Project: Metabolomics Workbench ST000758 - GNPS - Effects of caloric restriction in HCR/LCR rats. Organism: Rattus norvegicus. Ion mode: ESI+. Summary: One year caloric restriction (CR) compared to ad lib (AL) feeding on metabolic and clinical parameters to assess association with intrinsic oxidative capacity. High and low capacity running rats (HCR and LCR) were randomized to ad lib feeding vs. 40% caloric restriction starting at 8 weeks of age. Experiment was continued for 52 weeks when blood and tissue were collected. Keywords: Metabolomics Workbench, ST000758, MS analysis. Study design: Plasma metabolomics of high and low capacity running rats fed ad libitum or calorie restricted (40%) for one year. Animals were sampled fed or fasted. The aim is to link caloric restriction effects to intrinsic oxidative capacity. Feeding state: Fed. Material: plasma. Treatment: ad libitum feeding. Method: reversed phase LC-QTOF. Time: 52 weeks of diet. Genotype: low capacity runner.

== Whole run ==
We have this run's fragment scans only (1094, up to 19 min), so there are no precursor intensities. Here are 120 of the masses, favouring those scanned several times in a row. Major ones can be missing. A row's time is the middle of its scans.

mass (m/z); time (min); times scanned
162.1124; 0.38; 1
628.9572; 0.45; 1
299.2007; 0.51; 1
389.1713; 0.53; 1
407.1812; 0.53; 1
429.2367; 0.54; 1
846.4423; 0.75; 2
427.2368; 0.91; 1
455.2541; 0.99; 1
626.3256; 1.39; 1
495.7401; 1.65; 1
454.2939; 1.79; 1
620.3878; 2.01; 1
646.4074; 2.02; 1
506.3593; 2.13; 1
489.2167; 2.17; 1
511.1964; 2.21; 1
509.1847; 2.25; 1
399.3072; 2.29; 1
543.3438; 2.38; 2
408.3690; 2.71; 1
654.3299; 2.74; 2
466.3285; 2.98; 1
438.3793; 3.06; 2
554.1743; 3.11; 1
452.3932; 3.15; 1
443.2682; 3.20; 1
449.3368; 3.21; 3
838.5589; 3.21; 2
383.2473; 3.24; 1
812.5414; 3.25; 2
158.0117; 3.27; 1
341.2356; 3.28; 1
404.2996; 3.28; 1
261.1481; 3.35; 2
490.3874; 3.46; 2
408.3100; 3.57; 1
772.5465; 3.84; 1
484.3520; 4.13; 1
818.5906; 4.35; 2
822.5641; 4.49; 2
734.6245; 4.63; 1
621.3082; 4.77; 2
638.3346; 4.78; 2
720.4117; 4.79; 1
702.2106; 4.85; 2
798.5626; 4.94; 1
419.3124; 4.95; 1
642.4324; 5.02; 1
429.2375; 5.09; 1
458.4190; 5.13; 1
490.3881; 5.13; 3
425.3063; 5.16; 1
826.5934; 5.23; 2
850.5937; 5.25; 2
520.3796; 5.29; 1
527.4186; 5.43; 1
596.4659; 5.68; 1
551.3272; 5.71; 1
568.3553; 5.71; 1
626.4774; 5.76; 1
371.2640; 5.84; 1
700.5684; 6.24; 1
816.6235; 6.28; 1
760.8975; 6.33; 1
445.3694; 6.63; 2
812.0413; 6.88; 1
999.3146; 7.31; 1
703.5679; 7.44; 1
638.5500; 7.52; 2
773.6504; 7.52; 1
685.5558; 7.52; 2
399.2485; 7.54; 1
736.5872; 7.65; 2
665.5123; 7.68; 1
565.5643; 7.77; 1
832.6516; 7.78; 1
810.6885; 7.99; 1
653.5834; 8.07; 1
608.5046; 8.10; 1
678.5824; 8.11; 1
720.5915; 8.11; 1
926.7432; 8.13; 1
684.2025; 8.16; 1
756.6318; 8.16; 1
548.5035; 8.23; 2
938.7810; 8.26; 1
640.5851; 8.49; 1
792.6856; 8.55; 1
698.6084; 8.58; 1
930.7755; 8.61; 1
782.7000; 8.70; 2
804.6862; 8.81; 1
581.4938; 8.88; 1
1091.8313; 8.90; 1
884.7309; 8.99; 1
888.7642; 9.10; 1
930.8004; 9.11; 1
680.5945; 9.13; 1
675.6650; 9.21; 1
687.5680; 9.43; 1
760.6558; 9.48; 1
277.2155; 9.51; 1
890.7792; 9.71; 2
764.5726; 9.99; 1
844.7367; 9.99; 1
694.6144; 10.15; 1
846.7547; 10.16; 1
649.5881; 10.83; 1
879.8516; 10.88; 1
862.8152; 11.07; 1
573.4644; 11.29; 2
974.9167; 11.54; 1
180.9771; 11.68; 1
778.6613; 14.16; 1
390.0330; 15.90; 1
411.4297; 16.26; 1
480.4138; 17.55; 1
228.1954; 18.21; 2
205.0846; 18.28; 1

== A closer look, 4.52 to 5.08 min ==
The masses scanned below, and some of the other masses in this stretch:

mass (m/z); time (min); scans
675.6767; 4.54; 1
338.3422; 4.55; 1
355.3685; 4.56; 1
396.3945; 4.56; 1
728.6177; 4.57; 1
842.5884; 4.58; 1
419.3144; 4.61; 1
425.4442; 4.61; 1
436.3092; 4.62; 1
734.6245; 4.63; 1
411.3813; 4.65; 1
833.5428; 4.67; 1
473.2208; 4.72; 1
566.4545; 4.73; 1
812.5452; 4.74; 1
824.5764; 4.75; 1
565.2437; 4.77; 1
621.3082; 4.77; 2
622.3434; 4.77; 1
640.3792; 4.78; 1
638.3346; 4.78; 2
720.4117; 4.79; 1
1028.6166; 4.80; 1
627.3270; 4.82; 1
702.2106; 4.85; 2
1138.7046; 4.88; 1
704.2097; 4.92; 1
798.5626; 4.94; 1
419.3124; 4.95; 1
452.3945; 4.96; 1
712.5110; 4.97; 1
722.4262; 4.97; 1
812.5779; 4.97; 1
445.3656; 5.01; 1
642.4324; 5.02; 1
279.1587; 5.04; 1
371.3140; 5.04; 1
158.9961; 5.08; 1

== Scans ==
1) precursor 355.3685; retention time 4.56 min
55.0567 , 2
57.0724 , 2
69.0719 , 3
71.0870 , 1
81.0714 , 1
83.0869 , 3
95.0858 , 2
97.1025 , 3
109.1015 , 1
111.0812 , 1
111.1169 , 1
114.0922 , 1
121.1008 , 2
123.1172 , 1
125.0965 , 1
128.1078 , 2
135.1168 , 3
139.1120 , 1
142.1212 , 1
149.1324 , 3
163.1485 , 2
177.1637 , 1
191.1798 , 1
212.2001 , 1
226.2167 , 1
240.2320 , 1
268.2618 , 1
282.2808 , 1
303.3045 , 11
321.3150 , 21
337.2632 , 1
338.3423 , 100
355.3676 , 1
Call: Tentative composition C22H47N2O+.
Annotated peaks: 355.3676 = precursor; 338.3423 = C22H44NO+ (NH3 lost)

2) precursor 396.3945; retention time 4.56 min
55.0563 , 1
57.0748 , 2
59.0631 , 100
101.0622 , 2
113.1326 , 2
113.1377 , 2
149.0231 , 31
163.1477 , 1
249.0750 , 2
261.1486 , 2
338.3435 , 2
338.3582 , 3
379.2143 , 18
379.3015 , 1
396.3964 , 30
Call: Tentative composition C24H50N3O+. This ion alone may not settle the call. Some main peaks are unassigned, so the spectrum may be mixed.

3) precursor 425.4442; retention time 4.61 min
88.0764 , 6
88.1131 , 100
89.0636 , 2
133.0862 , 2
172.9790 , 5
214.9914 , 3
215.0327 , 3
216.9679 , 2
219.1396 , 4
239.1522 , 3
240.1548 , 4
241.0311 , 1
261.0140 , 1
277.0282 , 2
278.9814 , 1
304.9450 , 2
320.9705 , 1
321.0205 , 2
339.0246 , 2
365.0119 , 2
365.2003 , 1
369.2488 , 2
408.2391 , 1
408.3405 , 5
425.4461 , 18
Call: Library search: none. No formula scored well. By mass alone: 88.1131 C5H14N+, 88.0764 C4H10NO+.

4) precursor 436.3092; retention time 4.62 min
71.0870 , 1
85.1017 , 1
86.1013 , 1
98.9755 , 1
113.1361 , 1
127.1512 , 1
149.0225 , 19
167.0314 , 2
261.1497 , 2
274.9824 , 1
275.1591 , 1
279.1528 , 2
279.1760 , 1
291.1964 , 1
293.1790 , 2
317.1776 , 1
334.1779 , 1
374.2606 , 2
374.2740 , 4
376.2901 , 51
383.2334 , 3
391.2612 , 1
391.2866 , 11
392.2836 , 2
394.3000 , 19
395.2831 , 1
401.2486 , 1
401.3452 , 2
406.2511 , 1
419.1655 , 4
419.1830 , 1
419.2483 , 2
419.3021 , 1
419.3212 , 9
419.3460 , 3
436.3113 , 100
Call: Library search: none. No formula scored well. Neutral losses: C2H2O to 394.3000, C2H4O2 to 376.2901.

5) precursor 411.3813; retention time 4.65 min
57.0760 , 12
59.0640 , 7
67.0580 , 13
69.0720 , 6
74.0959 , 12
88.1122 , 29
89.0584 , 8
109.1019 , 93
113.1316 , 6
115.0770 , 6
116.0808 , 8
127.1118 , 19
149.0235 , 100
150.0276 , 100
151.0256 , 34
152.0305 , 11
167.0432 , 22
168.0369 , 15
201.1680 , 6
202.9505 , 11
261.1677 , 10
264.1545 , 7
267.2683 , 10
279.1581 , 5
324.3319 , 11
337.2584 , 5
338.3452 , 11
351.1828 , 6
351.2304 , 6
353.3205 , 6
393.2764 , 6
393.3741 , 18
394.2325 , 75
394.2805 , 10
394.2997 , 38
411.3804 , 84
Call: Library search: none. No formula scored well. By mass alone: 109.1019 C8H13+, 88.1122 C5H14N+, 74.0959 C4H12N+.

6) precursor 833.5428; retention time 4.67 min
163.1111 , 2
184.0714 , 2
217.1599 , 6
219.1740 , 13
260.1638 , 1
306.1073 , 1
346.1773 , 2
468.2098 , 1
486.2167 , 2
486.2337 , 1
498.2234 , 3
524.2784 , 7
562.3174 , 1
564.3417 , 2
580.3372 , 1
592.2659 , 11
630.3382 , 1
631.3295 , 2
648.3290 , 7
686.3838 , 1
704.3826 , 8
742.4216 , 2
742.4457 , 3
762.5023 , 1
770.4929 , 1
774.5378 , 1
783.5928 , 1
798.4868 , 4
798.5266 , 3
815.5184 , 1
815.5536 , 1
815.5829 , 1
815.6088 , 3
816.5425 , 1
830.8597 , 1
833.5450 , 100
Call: Tentative composition C44H79N2NaO9P+. This ion alone may not settle the call.
Annotated peaks: 833.5450 = precursor; 816.5425 = C44H78N2NaO8P+•; 762.5023 = C41H74NNaO8P+ (C3H5NO lost); 648.3290 = C32H52NNaO9P+; 592.2659 = C28H44NNaO9P+; 564.3417 = C29H52NNaO6P+; 562.3174 = C27H49NO9P+; 306.1073 = C10H22NNaO6P+; 219.1740 = C15H23O+; 217.1599 = C15H21O+; 163.1111 = C11H15O+

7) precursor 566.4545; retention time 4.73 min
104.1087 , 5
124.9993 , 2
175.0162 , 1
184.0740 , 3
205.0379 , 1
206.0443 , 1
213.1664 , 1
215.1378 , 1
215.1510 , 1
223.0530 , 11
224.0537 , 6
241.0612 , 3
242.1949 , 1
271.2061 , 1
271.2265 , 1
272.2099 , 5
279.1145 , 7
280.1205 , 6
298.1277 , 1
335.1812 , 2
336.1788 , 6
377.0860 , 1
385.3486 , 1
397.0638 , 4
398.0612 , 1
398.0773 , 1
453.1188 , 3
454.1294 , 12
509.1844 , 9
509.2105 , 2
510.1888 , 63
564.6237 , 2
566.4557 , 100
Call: Tentative composition C30H65NO6P+.

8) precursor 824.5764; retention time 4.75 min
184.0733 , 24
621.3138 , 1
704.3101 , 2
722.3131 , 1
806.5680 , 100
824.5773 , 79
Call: Tentative composition C46H83NO9P+.
Annotated peaks: 824.5773 = precursor; 806.5680 = C46H81NO8P+ (H2O lost); 184.0733 = C5H15NO4P+

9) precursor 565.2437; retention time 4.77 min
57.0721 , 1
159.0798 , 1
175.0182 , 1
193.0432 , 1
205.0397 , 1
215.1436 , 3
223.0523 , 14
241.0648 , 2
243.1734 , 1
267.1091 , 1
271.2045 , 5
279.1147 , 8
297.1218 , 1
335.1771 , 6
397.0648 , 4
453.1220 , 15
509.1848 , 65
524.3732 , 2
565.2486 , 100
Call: Tentative composition C29H43O7P2+.
Annotated peaks: 565.2486 = precursor; 509.1848 = C25H35O7P2+ (C4H8 lost); 453.1220 = C21H27O7P2+; 279.1147 = C15H20O3P+; 271.2045 = C19H27O+; 223.0523 = C11H12O3P+; 215.1436 = C15H19O+

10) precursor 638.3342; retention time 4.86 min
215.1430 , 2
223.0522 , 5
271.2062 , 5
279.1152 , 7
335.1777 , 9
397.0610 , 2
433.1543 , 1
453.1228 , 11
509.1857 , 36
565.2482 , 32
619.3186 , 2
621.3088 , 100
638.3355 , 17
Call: Tentative composition C33H54NO7P2+.
Structure candidates for C33H50O7P2 [M+NH4]+, most likely first: CC(C)(C)c1ccc(OP2OCC3(CO2)COP(=O)(Oc2ccc(C(C)(C)C)cc2C(C)(C)C)OC3)c(C(C)(C)C)c1: 39%; other: 61%
Annotated peaks: 638.3355 = precursor; 621.3088 = C33H51O7P2+ (NH3 lost); 565.2482 = C29H43O7P2+ (C4H11N lost); 509.1857 = C25H35O7P2+; 453.1228 = C21H27O7P2+; 335.1777 = C19H28O3P+; 279.1152 = C15H20O3P+; 271.2062 = C19H27O+; 223.0522 = C11H12O3P+

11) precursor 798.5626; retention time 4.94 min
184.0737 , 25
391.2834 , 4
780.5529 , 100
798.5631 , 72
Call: C44H81NO9P+; most likely C44H80NO9P as [M+H]+. No structure assigned. Likely class: Glycerophospholipids.
Annotated peaks: 798.5631 = precursor; 780.5529 = C44H79NO8P+ (H2O lost); 391.2834 = C24H39O4+; 184.0737 = C5H15NO4P+

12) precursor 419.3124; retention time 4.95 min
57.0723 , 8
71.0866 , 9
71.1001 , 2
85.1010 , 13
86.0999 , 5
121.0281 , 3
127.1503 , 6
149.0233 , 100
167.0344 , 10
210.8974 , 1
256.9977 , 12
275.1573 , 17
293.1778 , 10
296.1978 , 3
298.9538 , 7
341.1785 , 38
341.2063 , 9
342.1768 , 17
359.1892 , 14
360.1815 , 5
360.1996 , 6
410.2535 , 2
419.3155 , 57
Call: [M+H]+ of C26H42O4; a weak lead is Diisononyl phthalate, CC(C)CCCCCCOC(=O)c1ccccc1C(=O)OCCCCCCC(C)C or something close to it.
Structure candidates for C26H42O4 [M+H]+, most likely first: Diisononyl phthalate, CC(C)CCCCCCOC(=O)c1ccccc1C(=O)OCCCCCCC(C)C: 39%; Bis(3,5,5-trimethylhexyl) phthalate, CC(CCOC(=O)c1ccccc1C(=O)OCCC(C)CC(C)(C)C)CC(C)(C)C: 9%; Dinonyl phthalate, CCCCCCCCCOC(=O)c1ccccc1C(=O)OCCCCCCCCC: 4%; bis(3,4,4-trimethylhexyl) benzene-1,2-dicarboxylate, CCC(C)(C)C(C)CCOC(=O)c1ccccc1C(=O)OCCC(C)C(C)(C)CC: 3%; bis(4,5,5-trimethylhexyl) benzene-1,2-dicarboxylate, CC(CCCOC(=O)c1ccccc1C(=O)OCCCC(C)C(C)(C)C)C(C)(C)C: 3%; other: 42%
Annotated peaks: 419.3155 = precursor; 167.0344 = C8H7O4+; 149.0233 = C8H5O3+; 85.1010 = C6H13+; 71.0866 = C5H11+

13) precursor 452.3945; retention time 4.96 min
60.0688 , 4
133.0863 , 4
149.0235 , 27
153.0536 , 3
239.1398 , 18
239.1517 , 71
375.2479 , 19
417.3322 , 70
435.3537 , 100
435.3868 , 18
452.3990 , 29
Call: Tentative composition C24H54NO6+.

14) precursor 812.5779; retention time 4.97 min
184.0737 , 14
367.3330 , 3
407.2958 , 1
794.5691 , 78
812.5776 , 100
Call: Tentative composition C45H83NO9P+.
Annotated peaks: 812.5776 = precursor; 794.5691 = C45H81NO8P+ (H2O lost); 184.0737 = C5H15NO4P+

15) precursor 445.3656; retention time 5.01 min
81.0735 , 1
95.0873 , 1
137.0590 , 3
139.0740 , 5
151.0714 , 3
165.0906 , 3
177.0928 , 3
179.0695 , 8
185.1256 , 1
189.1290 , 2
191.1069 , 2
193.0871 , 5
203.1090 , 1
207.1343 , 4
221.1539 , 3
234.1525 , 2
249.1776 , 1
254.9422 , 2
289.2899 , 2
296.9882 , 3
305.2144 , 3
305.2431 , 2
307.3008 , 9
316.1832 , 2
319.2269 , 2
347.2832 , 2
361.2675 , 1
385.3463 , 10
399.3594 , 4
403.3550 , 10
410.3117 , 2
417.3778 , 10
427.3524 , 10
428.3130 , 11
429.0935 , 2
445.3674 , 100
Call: Tentative composition C29H49O3+. A better scan would help confirm this.

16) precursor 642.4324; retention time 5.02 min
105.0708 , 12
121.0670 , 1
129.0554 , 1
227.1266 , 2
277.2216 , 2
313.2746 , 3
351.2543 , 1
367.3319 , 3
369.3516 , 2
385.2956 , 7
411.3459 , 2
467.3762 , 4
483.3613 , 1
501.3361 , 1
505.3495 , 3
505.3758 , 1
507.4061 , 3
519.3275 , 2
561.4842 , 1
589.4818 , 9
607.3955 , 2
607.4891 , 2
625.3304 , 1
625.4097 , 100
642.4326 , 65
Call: Tentative composition C38H60NO7+.
Structure candidates for C38H56O7 [M+NH4]+, most likely first: CCCCCCCCCCCCCCCC(=O)OCC(O)C1OC(c2ccc(C)cc2)OC2COC(c3ccc(C)cc3)OC21 (in silico): 10%; other: 90%
Annotated peaks: 642.4326 = precursor; 625.4097 = C38H57O7+ (NH3 lost); 385.2956 = C22H41O5+; 105.0708 = C8H9+

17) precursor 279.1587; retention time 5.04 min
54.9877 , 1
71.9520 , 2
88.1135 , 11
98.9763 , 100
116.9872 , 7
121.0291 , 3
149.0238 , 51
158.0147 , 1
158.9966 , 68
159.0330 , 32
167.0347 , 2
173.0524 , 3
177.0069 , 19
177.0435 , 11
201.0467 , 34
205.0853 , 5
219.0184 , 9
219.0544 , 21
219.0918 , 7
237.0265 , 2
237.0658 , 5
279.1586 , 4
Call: Reads as calcium adduct ion (CaC10H27N2O4+).

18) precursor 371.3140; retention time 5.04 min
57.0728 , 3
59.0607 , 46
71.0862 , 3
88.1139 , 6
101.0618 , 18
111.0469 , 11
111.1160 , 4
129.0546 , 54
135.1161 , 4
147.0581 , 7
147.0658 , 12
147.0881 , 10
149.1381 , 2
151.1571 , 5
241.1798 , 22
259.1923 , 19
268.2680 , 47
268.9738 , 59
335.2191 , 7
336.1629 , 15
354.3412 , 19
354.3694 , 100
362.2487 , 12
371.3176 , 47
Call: Tentative composition C22H43O4+. This spectrum alone may not be enough to confirm it.

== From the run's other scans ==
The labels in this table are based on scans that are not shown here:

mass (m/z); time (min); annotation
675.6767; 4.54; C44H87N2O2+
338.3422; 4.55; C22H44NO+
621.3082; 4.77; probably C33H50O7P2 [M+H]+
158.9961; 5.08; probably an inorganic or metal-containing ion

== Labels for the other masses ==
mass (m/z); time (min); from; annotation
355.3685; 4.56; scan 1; tentatively C22H47N2O+
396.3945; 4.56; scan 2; tentatively C24H50N3O+ (the spectrum may be mixed)
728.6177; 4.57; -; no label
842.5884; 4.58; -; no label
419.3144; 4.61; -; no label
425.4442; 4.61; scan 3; no label
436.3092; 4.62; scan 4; no label
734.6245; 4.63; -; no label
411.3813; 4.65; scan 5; no label
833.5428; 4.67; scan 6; tentatively C44H79N2NaO9P+
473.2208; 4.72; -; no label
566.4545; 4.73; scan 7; tentatively C30H65NO6P+
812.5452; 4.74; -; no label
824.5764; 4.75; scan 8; tentatively C46H83NO9P+
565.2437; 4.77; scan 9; tentatively C29H43O7P2+
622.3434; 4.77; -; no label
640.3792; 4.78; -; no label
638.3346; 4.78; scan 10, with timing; probably [M+NH4]+ of the molecule that gives 621.3082 (C33H50O7P2)
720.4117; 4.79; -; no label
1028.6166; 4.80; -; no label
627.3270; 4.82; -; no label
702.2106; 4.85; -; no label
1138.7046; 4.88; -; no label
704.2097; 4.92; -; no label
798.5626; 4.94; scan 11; probably C44H80NO9P [M+H]+
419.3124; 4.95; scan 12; tentatively Diisononyl phthalate or an isomer, C26H42O4 [M+H]+, usually a lab contaminant
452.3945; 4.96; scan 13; tentatively C24H54NO6+
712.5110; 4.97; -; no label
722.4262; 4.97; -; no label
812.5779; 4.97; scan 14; tentatively C45H83NO9P+
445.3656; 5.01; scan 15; tentatively C29H49O3+
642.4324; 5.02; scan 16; tentatively C38H60NO7+
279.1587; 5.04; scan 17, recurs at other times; probably a calcium adduct ion (perhaps background, or a peak's tail)
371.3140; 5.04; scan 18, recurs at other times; tentatively C22H43O4+ (perhaps background, or a peak's tail)

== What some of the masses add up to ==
- At 4.77 min, 2 masses probably come from one molecule, C33H50O7P2: 621.3082 [M+H]+ and 638.3346 [M+NH4]+.